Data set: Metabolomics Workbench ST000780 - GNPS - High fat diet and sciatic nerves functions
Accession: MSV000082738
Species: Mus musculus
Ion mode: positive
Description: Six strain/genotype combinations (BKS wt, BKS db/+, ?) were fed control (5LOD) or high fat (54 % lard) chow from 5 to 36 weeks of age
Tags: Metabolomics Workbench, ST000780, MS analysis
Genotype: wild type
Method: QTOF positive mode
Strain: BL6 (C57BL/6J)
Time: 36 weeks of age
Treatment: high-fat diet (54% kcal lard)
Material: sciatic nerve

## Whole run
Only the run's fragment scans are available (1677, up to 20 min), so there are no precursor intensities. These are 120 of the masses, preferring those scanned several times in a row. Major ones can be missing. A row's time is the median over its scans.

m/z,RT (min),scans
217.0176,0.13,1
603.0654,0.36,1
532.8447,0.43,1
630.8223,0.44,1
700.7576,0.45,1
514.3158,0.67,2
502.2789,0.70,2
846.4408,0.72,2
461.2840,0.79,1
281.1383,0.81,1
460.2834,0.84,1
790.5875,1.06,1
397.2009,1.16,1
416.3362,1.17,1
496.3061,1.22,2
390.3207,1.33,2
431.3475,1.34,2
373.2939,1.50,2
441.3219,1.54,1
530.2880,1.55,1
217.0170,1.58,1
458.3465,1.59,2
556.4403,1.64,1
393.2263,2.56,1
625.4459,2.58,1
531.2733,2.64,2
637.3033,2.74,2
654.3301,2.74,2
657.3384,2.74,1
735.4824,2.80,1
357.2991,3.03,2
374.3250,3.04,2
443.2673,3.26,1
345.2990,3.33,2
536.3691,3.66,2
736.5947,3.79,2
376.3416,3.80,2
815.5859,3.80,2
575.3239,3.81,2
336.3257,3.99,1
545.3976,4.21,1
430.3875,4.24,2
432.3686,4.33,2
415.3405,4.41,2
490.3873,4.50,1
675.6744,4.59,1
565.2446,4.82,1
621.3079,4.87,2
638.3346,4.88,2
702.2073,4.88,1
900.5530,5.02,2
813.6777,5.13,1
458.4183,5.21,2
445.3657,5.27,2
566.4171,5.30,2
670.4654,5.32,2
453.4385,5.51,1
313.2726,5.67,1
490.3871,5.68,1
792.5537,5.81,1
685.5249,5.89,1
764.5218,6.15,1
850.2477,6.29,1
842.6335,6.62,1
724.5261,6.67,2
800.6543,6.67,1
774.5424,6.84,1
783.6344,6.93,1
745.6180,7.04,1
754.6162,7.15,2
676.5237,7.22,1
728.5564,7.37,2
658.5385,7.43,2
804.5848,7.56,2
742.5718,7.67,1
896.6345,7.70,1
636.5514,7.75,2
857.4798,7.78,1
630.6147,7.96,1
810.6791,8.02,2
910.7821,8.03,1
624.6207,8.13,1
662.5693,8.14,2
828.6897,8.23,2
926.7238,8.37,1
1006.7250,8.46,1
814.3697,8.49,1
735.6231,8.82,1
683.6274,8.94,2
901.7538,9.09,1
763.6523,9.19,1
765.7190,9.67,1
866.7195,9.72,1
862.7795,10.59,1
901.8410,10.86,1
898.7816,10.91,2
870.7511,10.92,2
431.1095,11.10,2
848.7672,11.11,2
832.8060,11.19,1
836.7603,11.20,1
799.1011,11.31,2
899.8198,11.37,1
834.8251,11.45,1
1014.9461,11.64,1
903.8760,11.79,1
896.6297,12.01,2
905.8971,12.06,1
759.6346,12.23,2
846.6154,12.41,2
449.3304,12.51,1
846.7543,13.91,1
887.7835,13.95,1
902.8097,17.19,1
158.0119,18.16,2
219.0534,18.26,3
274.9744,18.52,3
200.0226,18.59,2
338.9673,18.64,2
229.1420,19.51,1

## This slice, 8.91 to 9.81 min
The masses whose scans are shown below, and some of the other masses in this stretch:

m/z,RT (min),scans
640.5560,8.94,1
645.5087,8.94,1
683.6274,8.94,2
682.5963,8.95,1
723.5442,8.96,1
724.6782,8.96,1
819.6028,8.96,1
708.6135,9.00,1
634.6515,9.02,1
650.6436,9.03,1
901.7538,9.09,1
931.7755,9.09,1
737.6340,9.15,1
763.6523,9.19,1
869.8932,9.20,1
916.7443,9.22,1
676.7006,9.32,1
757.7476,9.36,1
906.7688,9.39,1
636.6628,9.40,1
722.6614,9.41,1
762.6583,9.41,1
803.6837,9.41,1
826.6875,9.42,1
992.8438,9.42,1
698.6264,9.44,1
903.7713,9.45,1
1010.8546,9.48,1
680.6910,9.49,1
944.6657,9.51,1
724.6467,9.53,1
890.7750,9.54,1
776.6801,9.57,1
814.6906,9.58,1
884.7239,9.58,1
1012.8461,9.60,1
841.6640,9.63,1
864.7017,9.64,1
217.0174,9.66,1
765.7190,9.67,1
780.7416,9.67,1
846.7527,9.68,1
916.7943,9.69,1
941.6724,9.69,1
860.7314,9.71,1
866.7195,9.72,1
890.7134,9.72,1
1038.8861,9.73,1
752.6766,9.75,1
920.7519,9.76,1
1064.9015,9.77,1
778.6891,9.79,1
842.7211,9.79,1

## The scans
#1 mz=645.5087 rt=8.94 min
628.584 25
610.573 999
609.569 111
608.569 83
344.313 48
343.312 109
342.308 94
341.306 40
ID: Reads as inorganic or metal-containing ion.

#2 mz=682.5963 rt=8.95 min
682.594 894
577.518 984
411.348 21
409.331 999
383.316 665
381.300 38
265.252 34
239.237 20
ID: Likely formula C41H76O6 ([M+NH4]+, ion C41H80NO6+). Class: Glycerolipids.
Annotated peaks:
383.316 C23H43O4+
409.331 C25H45O4+
577.518 C37H69O4+
682.594 C41H80NO6+ precursor

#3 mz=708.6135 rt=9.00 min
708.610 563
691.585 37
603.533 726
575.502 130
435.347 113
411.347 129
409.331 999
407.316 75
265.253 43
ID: Likely formula C43H78O6 ([M+NH4]+, ion C43H82NO6+). Class: Glycerolipids.
Annotated peaks:
265.253 C18H33O+
407.316 C25H43O4+
409.331 C25H45O4+
411.347 C25H47O4+
435.347 C27H47O4+
575.502 C37H67O4+
603.533 C39H71O4+
708.610 C43H82NO6+ precursor

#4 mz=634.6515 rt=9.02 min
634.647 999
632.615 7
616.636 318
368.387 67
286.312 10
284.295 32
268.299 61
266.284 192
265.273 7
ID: Composition C42H84NO2+; not identified further.
Annotated peaks:
266.284 C18H36N+
268.299 C18H38N+
284.295 C18H38NO+
616.636 C42H82NO+ (loss of H2O)
634.647 C42H84NO2+ precursor

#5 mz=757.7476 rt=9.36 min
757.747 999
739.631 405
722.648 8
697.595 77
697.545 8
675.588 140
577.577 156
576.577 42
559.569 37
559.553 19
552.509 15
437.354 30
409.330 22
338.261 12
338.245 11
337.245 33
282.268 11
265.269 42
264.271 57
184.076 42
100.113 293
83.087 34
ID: By mass alone: 100.113 C6H14N+, 83.087 C6H11+. Formula: undetermined. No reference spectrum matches.

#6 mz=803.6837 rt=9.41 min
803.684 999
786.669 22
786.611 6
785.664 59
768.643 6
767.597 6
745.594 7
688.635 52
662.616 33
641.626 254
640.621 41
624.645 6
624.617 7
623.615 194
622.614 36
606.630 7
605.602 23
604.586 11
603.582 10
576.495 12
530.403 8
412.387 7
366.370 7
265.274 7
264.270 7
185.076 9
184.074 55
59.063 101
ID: Composition C49H91N2O6+; not identified further. Another ion of the same compound would help confirm this.
Annotated peaks:
603.582 C39H75N2O2+
622.614 C40H80NO3+
640.621 C40H82NO4+
641.626 C44H81O2+
803.684 C49H91N2O6+ precursor

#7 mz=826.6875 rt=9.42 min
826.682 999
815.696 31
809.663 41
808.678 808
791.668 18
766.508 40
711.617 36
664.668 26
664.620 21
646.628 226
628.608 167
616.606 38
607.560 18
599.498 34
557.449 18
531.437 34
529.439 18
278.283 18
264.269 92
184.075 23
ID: Neutral losses: H2O to 808.678, C6H12O6 to 646.628. Formula: undetermined. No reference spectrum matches.

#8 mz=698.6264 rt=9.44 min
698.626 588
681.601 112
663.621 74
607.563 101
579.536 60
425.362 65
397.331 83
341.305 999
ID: Composition C42H84NO6+; not identified further. Class: Glycerolipids.
Annotated peaks:
341.305 C21H41O3+
397.331 C24H45O4+
425.362 C26H49O4+
579.536 C37H71O4+
607.563 C39H75O4+ (loss of C3H9NO2)
681.601 C42H81O6+ (loss of NH3)
698.626 C42H84NO6+ precursor

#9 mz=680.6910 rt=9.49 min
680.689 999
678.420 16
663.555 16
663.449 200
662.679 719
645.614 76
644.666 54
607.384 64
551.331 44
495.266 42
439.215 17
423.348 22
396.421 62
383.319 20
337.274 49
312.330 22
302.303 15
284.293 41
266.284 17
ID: Likely formula C44H89NO3 ([M+H]+, ion C44H90NO3+). Class: Sphingolipids.
Annotated peaks:
396.421 C26H54NO+
662.679 C44H88NO2+ (loss of H2O)
680.689 C44H90NO3+ precursor

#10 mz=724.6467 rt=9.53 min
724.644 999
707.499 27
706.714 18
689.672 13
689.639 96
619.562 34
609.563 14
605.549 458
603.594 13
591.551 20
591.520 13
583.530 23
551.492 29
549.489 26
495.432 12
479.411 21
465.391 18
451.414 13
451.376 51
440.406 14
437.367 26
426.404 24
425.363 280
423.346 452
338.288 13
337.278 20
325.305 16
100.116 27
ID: Likely formula C44H82O6 ([M+NH4]+, ion C44H86NO6+). Class: Glycerolipids.
Annotated peaks:
423.346 C26H47O4+
425.363 C26H49O4+
437.367 C27H49O4+
479.411 C30H55O4+
549.489 C35H65O4+
583.530 C36H71O5+
591.551 C42H71O+
605.549 C39H73O4+
724.644 C44H86NO6+ precursor

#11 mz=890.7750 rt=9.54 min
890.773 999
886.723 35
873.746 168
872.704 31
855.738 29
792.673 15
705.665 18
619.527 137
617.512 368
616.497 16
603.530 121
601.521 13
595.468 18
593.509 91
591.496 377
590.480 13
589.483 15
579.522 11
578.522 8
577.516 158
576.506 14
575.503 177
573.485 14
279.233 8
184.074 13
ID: Precursor ion composition C55H104NO7+; no structure assigned.
Annotated peaks:
575.503 C37H67O4+
591.496 C37H67O5+
617.512 C39H69O5+
619.527 C39H71O5+
890.773 C55H104NO7+ precursor

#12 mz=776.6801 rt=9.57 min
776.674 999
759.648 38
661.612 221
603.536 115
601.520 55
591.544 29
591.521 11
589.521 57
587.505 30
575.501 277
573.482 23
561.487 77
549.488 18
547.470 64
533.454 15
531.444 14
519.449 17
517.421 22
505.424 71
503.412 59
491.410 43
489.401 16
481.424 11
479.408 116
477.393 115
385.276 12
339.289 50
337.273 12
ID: Likely formula C48H86O6 ([M+NH4]+, ion C48H90NO6+). Class: Glycerolipids.
Annotated peaks:
337.273 C21H37O3+
339.289 C21H39O3+
385.276 C25H37O3+
477.393 C30H53O4+
479.408 C30H55O4+
491.410 C31H55O4+
503.412 C32H55O4+
505.424 C32H57O4+
531.444 C34H59O4+
533.454 C34H61O4+
547.470 C35H63O4+
549.488 C35H65O4+
561.487 C36H65O4+
575.501 C37H67O4+
587.505 C38H67O4+
589.521 C38H69O4+
601.520 C39H69O4+
603.536 C39H71O4+
661.612 C43H81O4+
759.648 C48H87O6+ (loss of NH3)
776.674 C48H90NO6+ precursor

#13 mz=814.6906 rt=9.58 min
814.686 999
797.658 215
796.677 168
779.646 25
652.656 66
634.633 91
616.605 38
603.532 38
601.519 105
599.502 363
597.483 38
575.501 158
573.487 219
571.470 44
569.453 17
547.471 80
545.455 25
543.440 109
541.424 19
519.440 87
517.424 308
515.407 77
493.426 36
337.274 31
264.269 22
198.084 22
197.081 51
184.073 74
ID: Precursor ion composition C51H92NO6+; no structure assigned.
Annotated peaks:
197.081 C10H13O4+
264.269 C18H34N+
337.274 C21H37O3+
493.426 C31H57O4+
515.407 C33H55O4+
517.424 C33H57O4+
519.440 C33H59O4+
541.424 C35H57O4+
543.440 C35H59O4+
545.455 C35H61O4+
547.471 C35H63O4+
571.470 C37H63O4+
573.487 C37H65O4+
575.501 C37H67O4+
599.502 C39H67O4+
601.519 C39H69O4+
603.532 C39H71O4+
616.605 C41H78NO2+
634.633 C45H80N+
652.656 C46H84O+•
814.686 C51H92NO6+ precursor

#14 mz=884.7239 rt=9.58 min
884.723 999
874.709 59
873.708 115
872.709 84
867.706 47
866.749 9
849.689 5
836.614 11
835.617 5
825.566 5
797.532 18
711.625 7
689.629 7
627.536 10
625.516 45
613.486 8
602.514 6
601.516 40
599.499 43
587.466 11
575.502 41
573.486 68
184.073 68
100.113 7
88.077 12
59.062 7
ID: Neutral losses: NH3 to 867.706. By mass alone: 100.113 C6H14N+, 88.077 C4H10NO+. Formula: undetermined. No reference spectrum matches.

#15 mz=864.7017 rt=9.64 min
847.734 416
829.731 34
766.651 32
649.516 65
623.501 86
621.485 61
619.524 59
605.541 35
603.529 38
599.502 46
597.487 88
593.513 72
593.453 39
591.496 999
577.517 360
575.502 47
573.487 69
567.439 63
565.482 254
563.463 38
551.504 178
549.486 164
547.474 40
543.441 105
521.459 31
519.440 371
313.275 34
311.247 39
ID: Likely formula C55H90O6 ([M+NH4]+, ion C55H94NO6+). Class: Glycerolipids.
Annotated peaks:
519.440 C33H59O4+
543.441 C35H59O4+
549.486 C35H65O4+
551.504 C35H67O4+
565.482 C35H65O5+
567.439 C37H59O4+
573.487 C37H65O4+
575.502 C37H67O4+
577.517 C37H69O4+
591.496 C37H67O5+
593.513 C37H69O5+
597.487 C39H65O4+
599.502 C39H67O4+
621.485 C41H65O4+
623.501 C41H67O4+
649.516 C43H69O4+

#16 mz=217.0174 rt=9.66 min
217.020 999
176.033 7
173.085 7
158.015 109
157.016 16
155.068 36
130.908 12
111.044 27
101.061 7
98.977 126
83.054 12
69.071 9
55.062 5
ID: Probably not a sample metabolite as such: iron adduct ion, FeC10H11NO+.

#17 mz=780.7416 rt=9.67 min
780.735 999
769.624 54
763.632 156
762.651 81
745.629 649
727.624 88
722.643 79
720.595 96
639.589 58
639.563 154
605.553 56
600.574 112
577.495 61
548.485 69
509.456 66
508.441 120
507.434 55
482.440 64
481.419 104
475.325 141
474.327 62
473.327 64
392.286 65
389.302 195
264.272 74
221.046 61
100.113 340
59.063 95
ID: Tentative composition C49H98NO5+.

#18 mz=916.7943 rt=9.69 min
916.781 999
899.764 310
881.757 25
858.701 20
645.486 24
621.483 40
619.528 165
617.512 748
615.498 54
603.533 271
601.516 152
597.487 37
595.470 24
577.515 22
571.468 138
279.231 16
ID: Composition C57H106NO7+; not identified further. Class: Glycerolipids.
Annotated peaks:
601.516 C39H69O4+
603.533 C39H71O4+
615.498 C39H67O5+
617.512 C39H69O5+
619.528 C39H71O5+

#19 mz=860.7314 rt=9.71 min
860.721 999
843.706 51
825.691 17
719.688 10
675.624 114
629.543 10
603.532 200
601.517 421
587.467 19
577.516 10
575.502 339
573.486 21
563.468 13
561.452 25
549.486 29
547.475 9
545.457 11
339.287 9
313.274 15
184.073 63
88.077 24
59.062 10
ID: Tentative composition C53H98NO7+. Another ion of the same compound would help confirm this.
Annotated peaks:
88.077 C4H10NO+
549.486 C35H65O4+
561.452 C35H61O5+
573.486 C37H65O4+
575.502 C37H67O4+
587.467 C37H63O5+
601.517 C39H69O4+
603.532 C39H71O4+
843.706 C53H95O7+ (loss of NH3)

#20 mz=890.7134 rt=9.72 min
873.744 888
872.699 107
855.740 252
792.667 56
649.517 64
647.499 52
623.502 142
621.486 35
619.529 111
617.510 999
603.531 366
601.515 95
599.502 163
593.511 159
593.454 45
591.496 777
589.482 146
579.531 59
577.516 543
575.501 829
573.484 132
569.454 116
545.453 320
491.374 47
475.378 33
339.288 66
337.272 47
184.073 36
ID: Tentative composition C55H97NNaO6+. Another ion of the same compound would help confirm this.
Annotated peaks:
337.272 C19H38NaO3+
545.453 C33H62NaO4+
573.484 C35H66NaO4+
577.516 C35H70NaO4+
579.531 C35H72NaO4+
601.515 C37H70NaO4+
603.531 C37H72NaO4+
617.510 C37H70NaO5+
647.499 C41H68NaO4+

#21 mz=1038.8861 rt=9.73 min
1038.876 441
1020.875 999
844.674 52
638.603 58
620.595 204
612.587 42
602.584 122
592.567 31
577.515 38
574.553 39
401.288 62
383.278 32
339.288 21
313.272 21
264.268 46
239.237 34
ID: Likely formula C62H119NO10 ([M+H]+, ion C62H120NO10+). Class: Sphingolipids.
Chance of each structure for C62H119NO10 [M+H]+:
CCCCCCCCCCCCCC=CC(O)C(COC1OC(CO)C(O)C(O)C1OC(=O)CCCCCCCCCCCCCCC)NC(=O)C(O)CCCCCCCCCCCCCCCCCCCC (0.08)
CCCCCCCCCCCC=CC(O)C(COC1OC(CO)C(O)C(O)C1OC(=O)CCCCCCCCCCCCCCC)NC(=O)C(O)CCCCCCCCCCCCCCCCCCCCCC (0.05)
other (0.87)
Annotated peaks:
264.268 C18H34N+
602.584 C40H76NO2+
620.595 C40H78NO3+
1020.875 C62H118NO9+ (loss of H2O)

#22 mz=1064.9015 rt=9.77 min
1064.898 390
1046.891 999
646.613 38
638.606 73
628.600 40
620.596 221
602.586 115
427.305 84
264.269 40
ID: Likely formula C64H121NO10 ([M+H]+, ion C64H122NO10+). Class: Sphingolipids.
Chance of each structure for C64H121NO10 [M+H]+:
CCCCCCC=CCCCCCCCCCC(=O)OC1C(OCC(NC(=O)C(O)CCCCCCCCCCCCCCCCCCCC)C(O)C=CCCCCCCCCCCCCC)OC(CO)C(O)C1O (0.29)
other (0.71)
Annotated peaks:
427.305 C24H43O6+
602.586 C40H76NO2+
620.596 C40H78NO3+
638.606 C40H80NO4+
1046.891 C64H120NO9+ (loss of H2O)
1064.898 C64H122NO10+ precursor

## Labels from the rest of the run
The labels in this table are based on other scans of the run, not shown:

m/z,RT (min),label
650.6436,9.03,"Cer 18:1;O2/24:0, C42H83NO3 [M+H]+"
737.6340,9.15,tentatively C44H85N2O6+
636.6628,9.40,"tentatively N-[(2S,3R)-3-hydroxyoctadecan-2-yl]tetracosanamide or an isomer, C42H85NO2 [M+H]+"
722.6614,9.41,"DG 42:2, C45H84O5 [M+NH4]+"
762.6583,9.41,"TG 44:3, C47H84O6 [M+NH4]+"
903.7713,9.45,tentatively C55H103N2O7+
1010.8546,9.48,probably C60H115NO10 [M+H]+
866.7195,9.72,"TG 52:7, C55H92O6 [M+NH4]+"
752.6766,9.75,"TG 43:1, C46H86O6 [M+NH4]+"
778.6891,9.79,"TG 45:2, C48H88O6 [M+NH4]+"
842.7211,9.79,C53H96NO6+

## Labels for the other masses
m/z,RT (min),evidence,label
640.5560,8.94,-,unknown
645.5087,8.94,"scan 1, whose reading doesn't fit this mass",unknown
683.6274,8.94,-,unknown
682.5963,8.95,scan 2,probably C41H76O6 [M+NH4]+
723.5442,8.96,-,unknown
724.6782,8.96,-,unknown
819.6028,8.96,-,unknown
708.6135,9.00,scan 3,probably C43H78O6 [M+NH4]+
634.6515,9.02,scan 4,C42H84NO2+
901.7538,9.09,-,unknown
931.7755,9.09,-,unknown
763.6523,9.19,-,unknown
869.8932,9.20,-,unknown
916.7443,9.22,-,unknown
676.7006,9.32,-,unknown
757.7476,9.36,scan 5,unknown
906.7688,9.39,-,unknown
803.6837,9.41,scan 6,probably C49H91N2O6+
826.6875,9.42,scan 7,unknown
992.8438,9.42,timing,probably [M+H-H2O]+ of the molecule that gives 1010.8546 (C60H115NO10)
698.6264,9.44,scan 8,C42H84NO6+
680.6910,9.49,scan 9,probably C44H89NO3 [M+H]+
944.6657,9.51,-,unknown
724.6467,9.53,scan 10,probably C44H82O6 [M+NH4]+
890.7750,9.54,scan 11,C55H104NO7+
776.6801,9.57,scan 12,probably C48H86O6 [M+NH4]+
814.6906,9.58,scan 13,C51H92NO6+
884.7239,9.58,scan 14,unknown
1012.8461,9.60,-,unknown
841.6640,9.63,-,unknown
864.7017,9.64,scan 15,probably C55H90O6 [M+NH4]+
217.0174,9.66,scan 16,probably an iron adduct ion
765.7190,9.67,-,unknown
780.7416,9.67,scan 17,tentatively C49H98NO5+
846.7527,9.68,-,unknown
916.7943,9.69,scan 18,C57H106NO7+
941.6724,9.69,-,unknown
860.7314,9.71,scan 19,tentatively C53H98NO7+
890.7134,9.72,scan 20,tentatively C55H97NNaO6+
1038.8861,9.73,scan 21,probably C62H119NO10 [M+H]+
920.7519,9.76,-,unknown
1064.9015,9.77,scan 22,probably C64H121NO10 [M+H]+

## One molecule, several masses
- At 9.48 min, 2 masses probably come from one molecule, C60H115NO10: 1010.8546 [M+H]+ and 992.8438 [M+H-H2O]+.